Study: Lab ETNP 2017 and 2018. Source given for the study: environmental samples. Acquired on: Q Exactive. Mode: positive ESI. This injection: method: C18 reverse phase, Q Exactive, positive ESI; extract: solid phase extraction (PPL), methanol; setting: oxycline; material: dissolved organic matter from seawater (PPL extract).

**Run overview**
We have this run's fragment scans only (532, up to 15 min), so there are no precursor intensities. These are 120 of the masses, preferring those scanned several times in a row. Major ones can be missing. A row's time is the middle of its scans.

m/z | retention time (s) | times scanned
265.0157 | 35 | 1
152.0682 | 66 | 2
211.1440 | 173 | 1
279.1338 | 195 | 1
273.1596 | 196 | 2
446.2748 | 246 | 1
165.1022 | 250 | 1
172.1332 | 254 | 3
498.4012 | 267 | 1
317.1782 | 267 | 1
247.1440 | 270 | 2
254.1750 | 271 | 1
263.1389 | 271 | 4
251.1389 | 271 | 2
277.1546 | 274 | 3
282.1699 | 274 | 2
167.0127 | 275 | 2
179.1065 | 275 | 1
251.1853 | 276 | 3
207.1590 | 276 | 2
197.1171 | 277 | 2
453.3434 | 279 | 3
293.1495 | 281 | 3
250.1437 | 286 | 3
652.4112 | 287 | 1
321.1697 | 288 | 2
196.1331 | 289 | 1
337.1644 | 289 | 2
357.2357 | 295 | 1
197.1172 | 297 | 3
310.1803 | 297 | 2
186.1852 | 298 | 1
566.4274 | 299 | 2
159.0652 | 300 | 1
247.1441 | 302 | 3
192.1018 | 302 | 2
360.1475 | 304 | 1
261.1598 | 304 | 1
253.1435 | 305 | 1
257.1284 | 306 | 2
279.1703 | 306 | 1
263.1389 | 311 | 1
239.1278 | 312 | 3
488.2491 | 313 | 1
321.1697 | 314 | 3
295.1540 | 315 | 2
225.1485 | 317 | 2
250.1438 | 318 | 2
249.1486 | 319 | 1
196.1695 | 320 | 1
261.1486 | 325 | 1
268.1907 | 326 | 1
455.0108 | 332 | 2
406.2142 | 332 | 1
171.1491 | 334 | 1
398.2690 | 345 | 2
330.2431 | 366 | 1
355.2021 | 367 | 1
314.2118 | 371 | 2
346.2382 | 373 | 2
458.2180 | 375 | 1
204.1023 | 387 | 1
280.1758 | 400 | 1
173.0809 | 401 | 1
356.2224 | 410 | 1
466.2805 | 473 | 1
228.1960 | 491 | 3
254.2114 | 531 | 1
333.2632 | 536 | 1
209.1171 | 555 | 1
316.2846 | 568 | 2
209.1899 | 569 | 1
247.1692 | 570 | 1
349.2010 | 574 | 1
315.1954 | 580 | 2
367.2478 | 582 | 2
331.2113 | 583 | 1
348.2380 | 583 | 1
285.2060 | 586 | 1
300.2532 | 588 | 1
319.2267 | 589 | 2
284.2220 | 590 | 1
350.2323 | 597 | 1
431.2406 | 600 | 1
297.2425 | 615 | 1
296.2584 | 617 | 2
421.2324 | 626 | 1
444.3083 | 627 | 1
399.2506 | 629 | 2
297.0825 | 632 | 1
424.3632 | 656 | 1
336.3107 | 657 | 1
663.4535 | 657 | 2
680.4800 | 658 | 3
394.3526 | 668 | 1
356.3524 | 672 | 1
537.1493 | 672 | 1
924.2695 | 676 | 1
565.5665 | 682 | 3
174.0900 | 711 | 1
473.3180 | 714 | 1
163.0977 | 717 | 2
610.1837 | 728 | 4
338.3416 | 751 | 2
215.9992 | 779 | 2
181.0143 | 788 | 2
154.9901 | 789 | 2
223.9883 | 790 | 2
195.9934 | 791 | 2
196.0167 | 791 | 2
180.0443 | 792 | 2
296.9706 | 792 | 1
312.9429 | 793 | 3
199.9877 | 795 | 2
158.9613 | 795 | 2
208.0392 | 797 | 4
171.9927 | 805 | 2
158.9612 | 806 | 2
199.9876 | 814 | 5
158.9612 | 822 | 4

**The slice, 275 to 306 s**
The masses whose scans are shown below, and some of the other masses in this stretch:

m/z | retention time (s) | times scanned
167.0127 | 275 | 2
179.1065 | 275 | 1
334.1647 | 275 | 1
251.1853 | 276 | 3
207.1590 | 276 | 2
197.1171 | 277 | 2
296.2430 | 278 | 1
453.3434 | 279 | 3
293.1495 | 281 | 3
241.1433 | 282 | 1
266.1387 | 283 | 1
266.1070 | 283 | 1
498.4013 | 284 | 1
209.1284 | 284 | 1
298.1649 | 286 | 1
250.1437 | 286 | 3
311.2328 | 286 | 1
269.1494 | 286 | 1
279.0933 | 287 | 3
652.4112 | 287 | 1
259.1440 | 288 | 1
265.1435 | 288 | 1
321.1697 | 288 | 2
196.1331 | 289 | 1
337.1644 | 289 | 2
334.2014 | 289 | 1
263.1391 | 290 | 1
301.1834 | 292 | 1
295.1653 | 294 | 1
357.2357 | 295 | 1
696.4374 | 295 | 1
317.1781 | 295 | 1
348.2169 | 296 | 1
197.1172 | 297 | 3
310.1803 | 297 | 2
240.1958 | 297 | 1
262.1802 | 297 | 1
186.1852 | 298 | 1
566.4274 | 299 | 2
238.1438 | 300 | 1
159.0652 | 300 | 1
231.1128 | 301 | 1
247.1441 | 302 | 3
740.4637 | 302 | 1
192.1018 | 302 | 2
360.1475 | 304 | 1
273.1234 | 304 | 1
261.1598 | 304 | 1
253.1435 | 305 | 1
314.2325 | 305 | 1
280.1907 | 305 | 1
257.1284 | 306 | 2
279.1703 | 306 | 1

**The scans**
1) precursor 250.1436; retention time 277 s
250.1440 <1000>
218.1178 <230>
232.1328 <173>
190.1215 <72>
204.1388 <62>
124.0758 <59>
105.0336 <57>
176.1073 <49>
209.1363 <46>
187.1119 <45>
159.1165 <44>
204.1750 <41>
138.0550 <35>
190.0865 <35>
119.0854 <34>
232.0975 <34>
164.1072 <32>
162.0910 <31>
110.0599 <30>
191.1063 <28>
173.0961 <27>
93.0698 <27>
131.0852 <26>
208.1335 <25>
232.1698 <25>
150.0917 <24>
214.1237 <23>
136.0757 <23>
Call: Ion formula C14H20NO3+; adduct and structure open.
Annotated peaks: 250.1440 C14H20NO3+ (precursor) | 232.1328 C14H18NO2+ (H2O lost) | 218.1178 C13H16NO2+ (CH4O lost) | 214.1237 C14H16NO+ (2 H2O lost) | 208.1335 C12H18NO2+ (C2H2O lost) | 204.1388 C13H18NO+ (CH2O2 lost) | 191.1063 C12H15O2+ (C2H5NO lost) | 190.0865 C11H12NO2+ (C3H8O lost) | 187.1119 C13H15O+ (CH5NO2 lost) | 176.1073 C11H14NO+ (C3H6O2 lost) | 173.0961 C12H13O+ (C2H7NO2 lost) | 164.1072 C10H14NO+ (C4H6O2 lost) | 162.0910 C10H12NO+ (C4H8O2 lost) | 159.1165 C12H15+ (C2H5NO3 lost) | 150.0917 C9H12NO+ (C5H8O2 lost) | 138.0550 C7H8NO2+ (C7H12O lost) | 136.0757 C8H10NO+ (C6H10O2 lost) | 131.0852 C10H11+ (C4H9NO3 lost) | 124.0758 C7H10NO+ (C7H10O2 lost) | 119.0854 C9H11+ (C5H9NO3 lost) | 110.0599 C6H8NO+ (C8H12O2 lost) | 105.0336 C7H5O+ (C7H15NO2 lost) | 93.0698 C7H9+ (C7H11NO3 lost)

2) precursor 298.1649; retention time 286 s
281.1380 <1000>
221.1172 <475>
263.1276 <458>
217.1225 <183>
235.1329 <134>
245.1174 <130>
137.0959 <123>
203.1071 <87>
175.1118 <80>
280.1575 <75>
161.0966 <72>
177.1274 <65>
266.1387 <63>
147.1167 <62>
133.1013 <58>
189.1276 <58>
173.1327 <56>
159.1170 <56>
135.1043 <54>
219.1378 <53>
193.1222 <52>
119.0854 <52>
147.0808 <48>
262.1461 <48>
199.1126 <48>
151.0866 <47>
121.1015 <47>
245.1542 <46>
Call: C15H24NO5+; most likely C15H20O5 as [M+NH4]+. No structure assigned.
Annotated peaks: 281.1380 C15H21O5+ (NH3 lost) | 266.1387 C14H20NO4+ (CH4O lost) | 263.1276 C15H19O4+ (H2O + NH3 lost) | 245.1174 C15H17O3+ (2 H2O + NH3 lost) | 235.1329 C14H19O3+ (CH5NO2 lost) | 221.1172 C13H17O3+ (C2H7NO2 lost) | 219.1378 C14H19O2+ (CH5NO3 lost) | 217.1225 C14H17O2+ | 203.1071 C13H15O2+ | 199.1126 C14H15O+ | 193.1222 C12H17O2+ (C3H7NO3 lost) | 189.1276 C13H17O+ (C2H7NO4 lost) | 177.1274 C12H17O+ (C3H7NO4 lost) | 175.1118 C12H15O+ (C3H9NO4 lost) | 173.1327 C13H17+ (C2H7NO5 lost) | 161.0966 C11H13O+ (C4H11NO4 lost) | 159.1170 C12H15+ (C3H9NO5 lost) | 147.1167 C11H15+ (C4H9NO5 lost) | 147.0808 C10H11O+ (C5H13NO4 lost) | 137.0959 C9H13O+ (C6H11NO4 lost) | 133.1013 C10H13+ (C5H11NO5 lost) | 121.1015 C9H13+ (C6H11NO5 lost) | 119.0854 C9H11+ (C6H13NO5 lost)

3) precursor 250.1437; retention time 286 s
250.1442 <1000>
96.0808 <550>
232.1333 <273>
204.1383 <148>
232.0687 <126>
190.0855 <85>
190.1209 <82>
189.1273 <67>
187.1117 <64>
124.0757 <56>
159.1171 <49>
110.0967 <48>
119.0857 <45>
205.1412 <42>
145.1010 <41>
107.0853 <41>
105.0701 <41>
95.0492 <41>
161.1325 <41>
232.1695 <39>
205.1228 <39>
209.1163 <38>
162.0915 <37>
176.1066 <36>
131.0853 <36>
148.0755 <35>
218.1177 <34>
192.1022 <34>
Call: Ion formula C14H20NO3+; adduct and structure open.
Annotated peaks: 250.1442 C14H20NO3+ (precursor) | 232.1333 C14H18NO2+ (H2O lost) | 218.1177 C13H16NO2+ (CH4O lost) | 209.1163 C12H17O3+ (C2H3N lost) | 205.1228 C13H17O2+ (CH3NO lost) | 204.1383 C13H18NO+ (CH2O2 lost) | 192.1022 C11H14NO2+ (C3H6O lost) | 190.0855 C11H12NO2+ (C3H8O lost) | 189.1273 C13H17O+ (CH3NO2 lost) | 187.1117 C13H15O+ (CH5NO2 lost) | 176.1066 C11H14NO+ (C3H6O2 lost) | 162.0915 C10H12NO+ (C4H8O2 lost) | 161.1325 C12H17+ (C2H3NO3 lost) | 159.1171 C12H15+ (C2H5NO3 lost) | 148.0755 C9H10NO+ (C5H10O2 lost) | 145.1010 C11H13+ (C3H7NO3 lost) | 131.0853 C10H11+ (C4H9NO3 lost) | 124.0757 C7H10NO+ (C7H10O2 lost) | 119.0857 C9H11+ (C5H9NO3 lost) | 110.0967 C7H12N+ (C7H8O3 lost) | 107.0853 C8H11+ (C6H9NO3 lost) | 105.0701 C8H9+ (C6H11NO3 lost) | 96.0808 C6H10N+ (C8H10O3 lost) | 95.0492 C6H7O+ (C8H13NO2 lost)

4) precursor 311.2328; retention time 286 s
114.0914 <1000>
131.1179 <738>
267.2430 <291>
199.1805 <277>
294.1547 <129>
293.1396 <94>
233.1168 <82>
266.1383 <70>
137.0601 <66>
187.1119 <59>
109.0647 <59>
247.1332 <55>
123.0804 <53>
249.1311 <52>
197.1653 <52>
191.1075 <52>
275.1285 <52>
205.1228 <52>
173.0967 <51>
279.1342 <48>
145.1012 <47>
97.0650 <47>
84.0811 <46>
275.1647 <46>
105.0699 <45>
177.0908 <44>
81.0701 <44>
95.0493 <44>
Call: Losses from the precursor: CO2 to 267.2430. Tentative formulas, best first: C17H31N2O3+ 0.58. Under C17H31N2O3+: fragments: 267.2430 C16H31N2O+, 199.1805 C11H23N2O+, 197.1653 C11H21N2O+, 145.1012 C11H13+, 137.0601 C8H9O2+, 131.1179 C6H15N2O+, 123.0804 C8H11O+, 114.0914 C6H12NO+, 109.0647 C7H9O+, 105.0699 C8H9+, 97.0650 C6H9O+, 95.0493 C6H7O+, 84.0811 C5H10N+, 81.0701 C6H9+.

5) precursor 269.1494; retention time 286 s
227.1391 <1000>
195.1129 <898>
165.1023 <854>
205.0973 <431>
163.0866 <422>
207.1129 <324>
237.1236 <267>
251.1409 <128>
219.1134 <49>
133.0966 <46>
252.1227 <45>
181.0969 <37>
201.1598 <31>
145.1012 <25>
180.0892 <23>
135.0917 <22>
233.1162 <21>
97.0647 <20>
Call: C13H21N2O4+; most likely C13H20N2O4 as [M+H]+. No structure assigned.
Annotated peaks: 252.1227 C13H18NO4+ (NH3 lost) | 237.1236 C12H17N2O3+ (CH4O lost) | 227.1391 C11H19N2O3+ (C2H2O lost) | 219.1134 C12H15N2O2+ | 207.1129 C11H15N2O2+ (C2H6O2 lost) | 205.0973 C11H13N2O2+ | 195.1129 C10H15N2O2+ (C3H6O2 lost) | 165.1023 C9H13N2O+ (C4H8O3 lost) | 163.0866 C9H11N2O+ (C4H10O3 lost) | 133.0966 C5H13N2O2+ (C8H8O2 lost)

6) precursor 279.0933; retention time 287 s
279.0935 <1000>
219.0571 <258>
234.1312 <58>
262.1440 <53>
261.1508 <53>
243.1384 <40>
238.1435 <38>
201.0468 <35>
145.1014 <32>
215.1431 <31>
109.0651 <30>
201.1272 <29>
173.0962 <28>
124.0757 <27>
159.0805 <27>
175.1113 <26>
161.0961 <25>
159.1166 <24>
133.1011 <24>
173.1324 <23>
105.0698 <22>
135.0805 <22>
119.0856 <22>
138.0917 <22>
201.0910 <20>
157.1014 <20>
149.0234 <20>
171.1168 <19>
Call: Best ion formula, uncertain: C18H16OP+. A better scan would help confirm this.

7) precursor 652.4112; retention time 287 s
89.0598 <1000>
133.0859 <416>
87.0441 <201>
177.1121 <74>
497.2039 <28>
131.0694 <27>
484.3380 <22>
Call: [M+NH4]+ of C28H58O15, probably HO-PEG14-OH, OCCOCCOCCOCCOCCOCCOCCOCCOCCOCCOCCOCCOCCOCCO. Likely class: Organooxygen compounds.
Candidates for C28H58O15 [M+NH4]+, with the chance of each: HO-PEG14-OH, OCCOCCOCCOCCOCCOCCOCCOCCOCCOCCOCCOCCOCCOCCO, p=0.86 | something else, p=0.14
Annotated peaks: 177.1121 C8H17O4+ from *CCOCCOCCOCCO | 133.0859 C6H13O3+ from *CCOCCOCCO | 89.0598 C4H9O2+ from *CCOCCO | 87.0441 C4H7O2+

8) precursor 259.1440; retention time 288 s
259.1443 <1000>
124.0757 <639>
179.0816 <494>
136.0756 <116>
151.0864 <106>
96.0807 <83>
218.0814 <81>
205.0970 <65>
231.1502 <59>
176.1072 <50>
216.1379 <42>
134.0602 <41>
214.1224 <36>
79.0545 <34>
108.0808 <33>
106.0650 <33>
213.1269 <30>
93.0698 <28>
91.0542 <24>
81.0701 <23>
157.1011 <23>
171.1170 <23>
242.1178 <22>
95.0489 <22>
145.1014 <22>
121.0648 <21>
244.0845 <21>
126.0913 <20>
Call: Ion formula C15H19N2O2+; adduct and structure open.
Annotated peaks: 259.1443 C15H19N2O2+ (precursor) | 231.1502 C14H19N2O+ (CO lost) | 216.1379 C14H18NO+ (HNCO lost) | 214.1224 C14H16NO+ (CH3NO lost) | 205.0970 C11H13N2O2+ (C4H6 lost) | 179.0816 C9H11N2O2+ (C6H8 lost) | 176.1072 C11H14NO+ (C4H5NO lost) | 151.0864 C8H11N2O+ (C7H8O lost) | 136.0756 C8H10NO+ (C7H9NO lost) | 134.0602 C8H8NO+ (C7H11NO lost) | 124.0757 C7H10NO+ (C8H9NO lost) | 108.0808 C7H10N+ (C8H9NO2 lost) | 106.0650 C7H8N+ (C8H11NO2 lost) | 96.0807 C6H10N+ (C9H9NO2 lost) | 93.0698 C7H9+ (C8H10N2O2 lost) | 79.0545 C6H7+ (C9H12N2O2 lost)

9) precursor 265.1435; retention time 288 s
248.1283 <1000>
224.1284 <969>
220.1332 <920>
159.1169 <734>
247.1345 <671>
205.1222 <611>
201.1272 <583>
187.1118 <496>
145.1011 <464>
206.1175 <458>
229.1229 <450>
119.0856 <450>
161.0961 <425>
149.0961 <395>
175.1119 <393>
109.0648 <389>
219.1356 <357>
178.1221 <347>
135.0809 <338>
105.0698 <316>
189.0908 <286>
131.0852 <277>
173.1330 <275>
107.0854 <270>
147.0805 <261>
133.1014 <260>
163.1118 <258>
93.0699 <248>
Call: Ion formula C15H21O4+; adduct and structure open.
Candidates for C15H20O4 [M+H]+, with the chance of each: CC1=C2C3OC(=O)C(C)C3(O)CCC2(C)CCC1=O, p=0.14 | something else, p=0.86
Annotated peaks: 229.1229 C15H17O2+ (2 H2O lost) | 205.1222 C13H17O2+ (C2H4O2 lost) | 201.1272 C14H17O+ (CH2O2 + H2O lost) | 189.0908 C12H13O2+ (C3H8O2 lost) | 187.1118 C13H15O+ (C2H6O3 lost) | 175.1119 C12H15O+ (C3H6O3 lost) | 173.1330 C13H17+ (C2H4O4 lost) | 163.1118 C11H15O+ (C4H6O3 lost) | 161.0961 C11H13O+ (C4H8O3 lost) | 159.1169 C12H15+ (C3H6O4 lost) | 149.0961 C10H13O+ (C5H8O3 lost) | 147.0805 C10H11O+ (C5H10O3 lost) | 145.1011 C11H13+ (C4H8O4 lost) | 135.0809 C9H11O+ (C6H10O3 lost) | 133.1014 C10H13+ (C5H8O4 lost) | 131.0852 C10H11+ (C5H10O4 lost) | 119.0856 C9H11+ (C6H10O4 lost) | 109.0648 C7H9O+ (C8H12O3 lost) | 107.0854 C8H11+ (C7H10O4 lost) | 105.0698 C8H9+ (C7H12O4 lost) | 93.0699 C7H9+ (C8H12O4 lost)

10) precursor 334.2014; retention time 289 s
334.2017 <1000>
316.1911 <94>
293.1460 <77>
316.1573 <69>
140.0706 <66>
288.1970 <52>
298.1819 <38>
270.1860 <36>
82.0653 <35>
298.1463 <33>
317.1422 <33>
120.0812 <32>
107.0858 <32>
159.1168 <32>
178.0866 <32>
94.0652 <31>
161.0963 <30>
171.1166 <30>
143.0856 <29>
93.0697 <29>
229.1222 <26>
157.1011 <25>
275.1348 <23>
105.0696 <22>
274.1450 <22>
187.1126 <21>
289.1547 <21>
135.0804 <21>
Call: C19H28NO4+; most likely C19H27NO4 as [M+H]+. No structure assigned.
Annotated peaks: 334.2017 C19H28NO4+ (precursor) | 316.1911 C19H26NO3+ (H2O lost) | 288.1970 C18H26NO2+ (CH2O2 lost) | 274.1450 C16H20NO3+ (C3H8O lost) | 270.1860 C18H24NO+ (CH2O2 + H2O lost) | 229.1222 C15H17O2+ (C4H11NO2 lost) | 187.1126 C13H15O+ (C6H13NO3 lost) | 178.0866 C10H12NO2+ (C9H16O2 lost) | 171.1166 C13H15+ (C6H13NO4 lost) | 161.0963 C11H13O+ (C8H15NO3 lost) | 159.1168 C12H15+ (C7H13NO4 lost) | 157.1011 C12H13+ (C7H15NO4 lost) | 143.0856 C11H11+ (C8H17NO4 lost) | 140.0706 C7H10NO2+ (C12H18O2 lost) | 135.0804 C9H11O+ (C10H17NO3 lost) | 120.0812 C8H10N+ | 107.0858 C8H11+ | 105.0696 C8H9+ | 94.0652 C6H8N+ | 93.0697 C7H9+ | 82.0653 C5H8N+

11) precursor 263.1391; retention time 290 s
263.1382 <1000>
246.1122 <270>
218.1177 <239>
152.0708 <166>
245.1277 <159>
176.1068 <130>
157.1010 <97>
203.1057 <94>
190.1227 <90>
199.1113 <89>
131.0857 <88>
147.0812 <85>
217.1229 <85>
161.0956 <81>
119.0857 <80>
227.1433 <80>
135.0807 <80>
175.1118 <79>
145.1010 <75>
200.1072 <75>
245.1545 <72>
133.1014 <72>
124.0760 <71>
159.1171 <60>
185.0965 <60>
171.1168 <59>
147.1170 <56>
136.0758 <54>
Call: Ion formula C14H19N2O3+; adduct and structure open.
Annotated peaks: 263.1382 C14H19N2O3+ (precursor) | 246.1122 C14H16NO3+ (NH3 lost) | 245.1277 C14H17N2O2+ (H2O lost) | 218.1177 C13H16NO2+ (CH3NO lost) | 200.1072 C13H14NO+ (CH5NO2 lost) | 190.1227 C12H16NO+ (C2H3NO2 lost) | 185.0965 C13H13O+ (CH6N2O2 lost) | 176.1068 C11H14NO+ (C3H5NO2 lost) | 175.1118 C12H15O+ (C2H4N2O2 lost) | 171.1168 C13H15+ (CH4N2O3 lost) | 161.0956 C11H13O+ (C3H6N2O2 lost) | 159.1171 C12H15+ (C2H4N2O3 lost) | 157.1010 C12H13+ (C2H6N2O3 lost) | 152.0708 C8H10NO2+ (C6H9NO lost) | 147.1170 C11H15+ (C3H4N2O3 lost) | 147.0812 C10H11O+ (C4H8N2O2 lost) | 145.1010 C11H13+ (C3H6N2O3 lost) | 136.0758 C8H10NO+ (C6H9NO2 lost) | 135.0807 C9H11O+ (C5H8N2O2 lost) | 133.1014 C10H13+ (C4H6N2O3 lost) | 131.0857 C10H11+ (C4H8N2O3 lost) | 124.0760 C7H10NO+ (C7H9NO2 lost) | 119.0857 C9H11+ (C5H8N2O3 lost)

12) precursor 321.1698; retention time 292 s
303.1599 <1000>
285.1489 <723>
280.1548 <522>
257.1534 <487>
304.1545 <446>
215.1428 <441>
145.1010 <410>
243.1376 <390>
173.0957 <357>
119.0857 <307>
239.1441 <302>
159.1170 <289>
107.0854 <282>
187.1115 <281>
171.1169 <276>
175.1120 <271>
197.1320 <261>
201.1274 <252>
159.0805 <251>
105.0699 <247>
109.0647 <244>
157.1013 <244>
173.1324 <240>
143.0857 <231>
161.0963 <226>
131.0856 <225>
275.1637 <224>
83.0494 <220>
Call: Losses from the precursor: H2O to 303.1599, 2 H2O to 285.1489, CH2O2 + H2O to 257.1534, C6H10O5 to 159.1170. Low-mass fragments fit 173.1324 C13H17+, 171.1169 C13H15+, 159.1170 C12H15+, 157.1013 C12H13+, 145.1010 C11H13+, 143.0857 C11H11+, 131.0856 C10H11+, 119.0857 C9H11+, 109.0647 C7H9O+, 107.0854 C8H11+, 105.0699 C8H9+, 83.0494 C5H7O+.

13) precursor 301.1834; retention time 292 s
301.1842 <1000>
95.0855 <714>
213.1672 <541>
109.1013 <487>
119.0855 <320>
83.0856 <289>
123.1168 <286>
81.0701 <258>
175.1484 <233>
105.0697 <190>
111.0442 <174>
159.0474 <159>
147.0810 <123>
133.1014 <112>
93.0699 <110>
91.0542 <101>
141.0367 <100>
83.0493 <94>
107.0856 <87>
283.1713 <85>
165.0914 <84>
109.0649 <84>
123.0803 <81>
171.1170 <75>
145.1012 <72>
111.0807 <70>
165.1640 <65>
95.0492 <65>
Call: The ion is best explained as C16H29O3S+.
Annotated peaks: 301.1842 C16H29O3S+ (precursor) | 213.1672 C13H25S+ (C3H4O3 lost) | 175.1484 C13H19+ | 171.1170 C13H15+ | 165.1640 C12H21+ (C4H8O3S lost) | 165.0914 C10H13O2+ | 159.0474 C7H11O2S+ (C9H18O lost) | 147.0810 C10H11O+ | 145.1012 C11H13+ | 141.0367 C7H9OS+ (C9H20O2 lost) | 133.1014 C10H13+ | 123.1168 C9H15+ (C7H14O3S lost) | 123.0803 C8H11O+ (C8H18O2S lost) | 119.0855 C9H11+ | 111.0807 C7H11O+ (C9H18O2S lost) | 111.0442 C6H7O2+ (C10H22OS lost) | 109.1013 C8H13+ (C8H16O3S lost) | 109.0649 C7H9O+ (C9H20O2S lost) | 107.0856 C8H11+ (C8H18O3S lost) | 105.0697 C8H9+ | 95.0855 C7H11+ | 95.0492 C6H7O+ | 93.0699 C7H9+ | 91.0542 C7H7+ | 83.0856 C6H11+ | 83.0493 C5H7O+ | 81.0701 C6H9+

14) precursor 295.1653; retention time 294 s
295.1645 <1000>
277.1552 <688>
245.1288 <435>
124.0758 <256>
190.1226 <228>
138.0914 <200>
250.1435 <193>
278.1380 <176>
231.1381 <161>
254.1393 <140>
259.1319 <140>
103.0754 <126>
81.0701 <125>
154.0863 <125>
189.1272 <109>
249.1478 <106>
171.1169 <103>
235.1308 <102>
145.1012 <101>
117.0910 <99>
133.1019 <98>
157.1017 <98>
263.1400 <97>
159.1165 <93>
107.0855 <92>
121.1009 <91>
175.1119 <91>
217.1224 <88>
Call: Best ion formula, uncertain: C15H23N2O4+.
Annotated peaks: 295.1645 C15H23N2O4+ (precursor) | 278.1380 C15H20NO4+ (NH3 lost) | 277.1552 C15H21N2O3+ (H2O lost) | 263.1400 C14H19N2O3+ (CH4O lost) | 254.1393 C13H20NO4+ (C2H3N lost) | 250.1435 C14H20NO3+ (CH3NO lost) | 245.1288 C14H17N2O2+ | 217.1224 C14H17O2+ (CH6N2O2 lost) | 190.1226 C12H16NO+ (C3H7NO3 lost) | 189.1272 C13H17O+ (C2H6N2O3 lost) | 175.1119 C12H15O+ (C3H8N2O3 lost) | 171.1169 C13H15+ (C2H8N2O4 lost) | 159.1165 C12H15+ (C3H8N2O4 lost) | 157.1017 C12H13+ (C3H10N2O4 lost) | 154.0863 C8H12NO2+ (C7H11NO2 lost) | 145.1012 C11H13+ (C4H10N2O4 lost) | 138.0914 C8H12NO+ (C7H11NO3 lost) | 133.1019 C10H13+ (C5H10N2O4 lost) | 124.0758 C7H10NO+ (C8H13NO3 lost) | 121.1009 C9H13+ (C6H10N2O4 lost) | 117.0910 C6H13O2+ (C9H10N2O2 lost) | 107.0855 C8H11+ (C7H12N2O4 lost) | 103.0754 C5H11O2+ (C10H12N2O2 lost) | 81.0701 C6H9+

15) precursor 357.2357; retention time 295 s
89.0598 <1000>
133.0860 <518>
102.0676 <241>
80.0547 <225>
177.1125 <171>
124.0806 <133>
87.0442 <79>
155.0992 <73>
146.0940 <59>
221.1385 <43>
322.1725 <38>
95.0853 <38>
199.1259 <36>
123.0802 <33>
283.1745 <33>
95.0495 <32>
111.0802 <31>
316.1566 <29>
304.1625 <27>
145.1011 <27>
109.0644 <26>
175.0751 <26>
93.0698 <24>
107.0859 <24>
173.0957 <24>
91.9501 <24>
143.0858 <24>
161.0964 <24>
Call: Low-mass fragments fit 133.0860 C6H13O3+, 89.0598 C4H9O2+, 87.0442 C4H7O2+. Commonly read as 133.0860 (polyethylene glycol unit), 89.0598 (polyethylene glycol unit), though other structures fit.

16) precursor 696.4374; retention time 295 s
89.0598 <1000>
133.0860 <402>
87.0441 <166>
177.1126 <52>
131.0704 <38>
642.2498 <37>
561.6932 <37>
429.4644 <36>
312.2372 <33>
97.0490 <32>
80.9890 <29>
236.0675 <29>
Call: [M+NH4]+ of C30H62O16, probably HO-PEG15-OH, OCCOCCOCCOCCOCCOCCOCCOCCOCCOCCOCCOCCOCCOCCOCCO.
Candidates for C30H62O16 [M+NH4]+, with the chance of each: HO-PEG15-OH, OCCOCCOCCOCCOCCOCCOCCOCCOCCOCCOCCOCCOCCOCCOCCO, p=0.88 | something else, p=0.12
Annotated peaks: 177.1126 C8H17O4+ from *CCOCCOCCOCCO | 133.0860 C6H13O3+ from *CCOCCOCCO | 89.0598 C4H9O2+ from *CCOCCO | 87.0441 C4H7O2+

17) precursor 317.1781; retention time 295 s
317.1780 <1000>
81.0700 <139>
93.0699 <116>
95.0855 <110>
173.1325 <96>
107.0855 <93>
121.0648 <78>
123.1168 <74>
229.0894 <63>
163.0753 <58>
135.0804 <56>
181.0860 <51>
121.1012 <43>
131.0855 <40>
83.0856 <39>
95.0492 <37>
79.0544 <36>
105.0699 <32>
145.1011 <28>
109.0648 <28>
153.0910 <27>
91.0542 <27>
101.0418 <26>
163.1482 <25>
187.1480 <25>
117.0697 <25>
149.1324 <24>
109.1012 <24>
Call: Tentative formulas, best first: C16H29O4S+ 0.50. Top candidate: [M+H]+ of C16H28O4S. Under C16H29O4S+: assigned ions: 229.0894 C11H17O3S+, 187.1480 C14H19+, 181.0860 C10H13O3+, 173.1325 C13H17+, 163.1482 C12H19+, 163.0753 C10H11O2+, 153.0910 C9H13O2+, 149.1324 C11H17+, 145.1011 C11H13+, 135.0804 C9H11O+, 131.0855 C10H11+, 123.1168 C9H15+, 121.1012 C9H13+, 121.0648 C8H9O+, 117.0697 C9H9+, 109.1012 C8H13+, 109.0648 C7H9O+, 107.0855 C8H11+, 105.0699 C8H9+, 101.0418 C5H9S+, 95.0855 C7H11+, 95.0492 C6H7O+, 93.0699 C7H9+, 91.0542 C7H7+, 83.0856 C6H11+, 81.0700 C6H9+, 79.0544 C6H7+.

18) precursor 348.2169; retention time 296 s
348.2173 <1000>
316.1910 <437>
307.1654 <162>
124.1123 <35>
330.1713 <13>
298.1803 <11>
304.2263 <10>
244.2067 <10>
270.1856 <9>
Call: C20H30NO4+; most likely C20H29NO4 as [M+H]+. No structure assigned.
Annotated peaks: 348.2173 C20H30NO4+ (precursor) | 316.1910 C19H26NO3+ (CH4O lost) | 124.1123 C8H14N+

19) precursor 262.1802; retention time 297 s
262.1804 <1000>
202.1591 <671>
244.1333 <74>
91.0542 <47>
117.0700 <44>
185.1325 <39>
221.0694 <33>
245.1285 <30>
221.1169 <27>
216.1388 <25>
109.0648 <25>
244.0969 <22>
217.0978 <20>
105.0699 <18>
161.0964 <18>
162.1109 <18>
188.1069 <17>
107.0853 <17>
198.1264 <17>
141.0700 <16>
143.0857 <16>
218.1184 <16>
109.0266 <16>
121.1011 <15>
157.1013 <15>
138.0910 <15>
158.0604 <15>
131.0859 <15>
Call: C16H24NO2+; most likely C16H23NO2 as [M+H]+. No structure assigned.
Annotated peaks: 262.1804 C16H24NO2+ (precursor) | 202.1591 C14H20N+ (C2H4O2 lost) | 185.1325 C14H17+ (C2H7NO2 lost) | 117.0700 C9H9+ (C7H15NO2 lost) | 91.0542 C7H7+ (C9H17NO2 lost)

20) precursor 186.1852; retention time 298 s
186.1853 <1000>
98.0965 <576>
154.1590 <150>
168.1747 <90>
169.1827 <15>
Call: C11H24NO+; most likely C11H23NO as [M+H]+. No structure assigned.
Candidates for C11H23NO [M+H]+, with the chance of each: 1-hexyl-1-oxidopiperidin-1-ium, CCCCCC[N+]1([O-])CCCCC1, p=0.29 | something else, p=0.71
Annotated peaks: 186.1853 C11H24NO+ (precursor) | 168.1747 C11H22N+ (H2O lost) | 154.1590 C10H20N+ (CH4O lost) | 98.0965 C6H12N+ (C5H12O lost)

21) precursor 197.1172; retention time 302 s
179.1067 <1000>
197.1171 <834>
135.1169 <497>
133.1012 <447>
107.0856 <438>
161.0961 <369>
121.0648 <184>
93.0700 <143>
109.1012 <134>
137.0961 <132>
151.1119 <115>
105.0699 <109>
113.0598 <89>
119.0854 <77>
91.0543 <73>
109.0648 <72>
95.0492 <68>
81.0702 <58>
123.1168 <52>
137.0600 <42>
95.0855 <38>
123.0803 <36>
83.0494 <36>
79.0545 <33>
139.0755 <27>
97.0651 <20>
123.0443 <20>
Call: [M+H]+, C11H16O3, CC1(C)CC(O)CC2(C)OC(=O)C=C12, Loliolide [level 2].
Annotated peaks: 197.1171 C11H17O3+ (precursor) | 179.1067 C11H15O2+ (H2O lost) | 161.0961 C11H13O+ (2 H2O lost) | 151.1119 C10H15O+ (CH2O2 lost) | 137.0961 C9H13O+ (C2H4O2 lost) | 137.0600 C8H9O2+ (C3H8O lost) | 135.1169 C10H15+ (CH2O3 lost) | 133.1012 C10H13+ (CH2O2 + H2O lost) | 123.1168 C9H15+ (C2H2O3 lost) | 123.0803 C8H11O+ (C3H6O2 lost) | 123.0443 C7H7O2+ (C4H10O lost) | 121.0648 C8H9O+ (C3H8O2 lost) | 119.0854 C9H11+ (C2H6O3 lost) | 113.0598 C6H9O2+ (C5H8O lost) | 109.1012 C8H13+ (C3H4O3 lost) | 109.0648 C7H9O+ (C4H8O2 lost) | 107.0856 C8H11+ (C3H6O3 lost) | 105.0699 C8H9+ (C3H8O3 lost) | 95.0855 C7H11+ (C4H6O3 lost) | 95.0492 C6H7O+ (C5H10O2 lost) | 93.0700 C7H9+ (C4H8O3 lost) | 91.0543 C7H7+ (C4H10O3 lost) | 83.0494 C5H7O+ (C6H10O2 lost) | 81.0702 C6H9+ (C5H8O3 lost) | 79.0545 C6H7+ (C5H10O3 lost)

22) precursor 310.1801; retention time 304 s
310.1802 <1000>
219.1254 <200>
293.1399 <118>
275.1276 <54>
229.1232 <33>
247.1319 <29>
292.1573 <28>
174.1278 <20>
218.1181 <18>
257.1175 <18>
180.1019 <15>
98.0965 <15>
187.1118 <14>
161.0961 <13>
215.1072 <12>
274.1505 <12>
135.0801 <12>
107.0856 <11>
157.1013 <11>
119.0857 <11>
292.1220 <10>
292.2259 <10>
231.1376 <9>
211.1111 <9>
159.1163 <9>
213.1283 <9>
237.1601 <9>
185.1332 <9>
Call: Best ion formula, uncertain: C20H24NO2+.
Annotated peaks: 310.1802 C20H24NO2+ (precursor) | 231.1376 C15H19O2+ (C5H5N lost) | 229.1232 C15H17O2+ (C5H7N lost) | 219.1254 C13H17NO2+• | 218.1181 C13H16NO2+ (C7H8 lost) | 215.1072 C14H15O2+ (C6H9N lost) | 213.1283 C15H17O+ (C5H7NO lost) | 211.1111 C15H15O+ (C5H9NO lost) | 187.1118 C13H15O+ (C7H9NO lost) | 185.1332 C14H17+ (C6H7NO2 lost) | 180.1019 C10H14NO2+ (C10H10 lost) | 174.1278 C12H16N+ (C8H8O2 lost) | 161.0961 C11H13O+ (C9H11NO lost) | 159.1163 C12H15+ (C8H9NO2 lost) | 157.1013 C12H13+ (C8H11NO2 lost) | 135.0801 C9H11O+ (C11H13NO lost) | 119.0857 C9H11+ (C11H13NO2 lost) | 107.0856 C8H11+ | 98.0965 C6H12N+

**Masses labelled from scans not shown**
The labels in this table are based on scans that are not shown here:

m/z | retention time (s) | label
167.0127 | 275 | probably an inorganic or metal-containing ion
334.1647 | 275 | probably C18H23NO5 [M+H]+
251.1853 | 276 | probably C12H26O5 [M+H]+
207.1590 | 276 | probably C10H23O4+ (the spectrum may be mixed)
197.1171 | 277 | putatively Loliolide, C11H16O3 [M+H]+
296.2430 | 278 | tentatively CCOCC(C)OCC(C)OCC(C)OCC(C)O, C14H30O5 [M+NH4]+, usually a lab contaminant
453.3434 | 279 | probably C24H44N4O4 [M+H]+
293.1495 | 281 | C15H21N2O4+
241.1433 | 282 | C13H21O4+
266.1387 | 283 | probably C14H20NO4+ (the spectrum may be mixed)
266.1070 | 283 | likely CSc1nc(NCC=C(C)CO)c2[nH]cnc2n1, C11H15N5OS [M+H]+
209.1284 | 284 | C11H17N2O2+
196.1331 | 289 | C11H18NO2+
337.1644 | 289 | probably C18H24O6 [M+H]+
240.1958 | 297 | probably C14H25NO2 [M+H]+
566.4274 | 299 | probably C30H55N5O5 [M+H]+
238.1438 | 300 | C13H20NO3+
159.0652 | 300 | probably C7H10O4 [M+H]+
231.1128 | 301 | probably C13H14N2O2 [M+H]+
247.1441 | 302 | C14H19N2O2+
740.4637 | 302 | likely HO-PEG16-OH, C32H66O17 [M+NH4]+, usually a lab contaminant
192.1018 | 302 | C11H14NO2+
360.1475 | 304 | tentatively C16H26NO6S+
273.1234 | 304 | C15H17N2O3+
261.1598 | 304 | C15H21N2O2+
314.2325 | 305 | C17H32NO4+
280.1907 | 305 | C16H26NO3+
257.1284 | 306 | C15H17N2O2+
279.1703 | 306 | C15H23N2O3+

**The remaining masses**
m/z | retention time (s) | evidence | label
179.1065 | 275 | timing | probably [M+H-H2O]+ of the molecule that gives 197.1171 (putatively Loliolide)
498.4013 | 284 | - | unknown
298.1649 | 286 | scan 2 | probably C15H20O5 [M+NH4]+
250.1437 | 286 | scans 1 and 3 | C14H20NO3+
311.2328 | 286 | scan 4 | unknown
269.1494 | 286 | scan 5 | probably C13H20N2O4 [M+H]+
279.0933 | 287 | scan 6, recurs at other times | tentatively C18H16OP+ (perhaps background, or a peak's tail)
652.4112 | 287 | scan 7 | likely HO-PEG14-OH, C28H58O15 [M+NH4]+, usually a lab contaminant
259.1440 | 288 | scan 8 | C15H19N2O2+
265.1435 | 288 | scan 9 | C15H21O4+
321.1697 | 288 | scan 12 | unknown
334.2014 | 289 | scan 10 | probably C19H27NO4 [M+H]+
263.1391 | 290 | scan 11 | C14H19N2O3+
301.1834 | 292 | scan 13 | C16H29O3S+
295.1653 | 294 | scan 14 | tentatively C15H23N2O4+
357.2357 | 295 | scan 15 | unknown
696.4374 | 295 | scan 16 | likely HO-PEG15-OH, C30H62O16 [M+NH4]+, usually a lab contaminant
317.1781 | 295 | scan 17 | unknown
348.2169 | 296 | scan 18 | probably C20H29NO4 [M+H]+
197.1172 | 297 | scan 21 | putatively Loliolide, C11H16O3 [M+H]+
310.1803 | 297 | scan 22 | tentatively C20H24NO2+
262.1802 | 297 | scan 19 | probably C16H23NO2 [M+H]+
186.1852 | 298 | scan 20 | probably C11H23NO [M+H]+
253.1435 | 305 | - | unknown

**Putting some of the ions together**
- At 277 s, 2 masses probably come from one molecule, putatively Loliolide (C11H16O3): 197.1171 [M+H]+ and 179.1065 [M+H-H2O]+.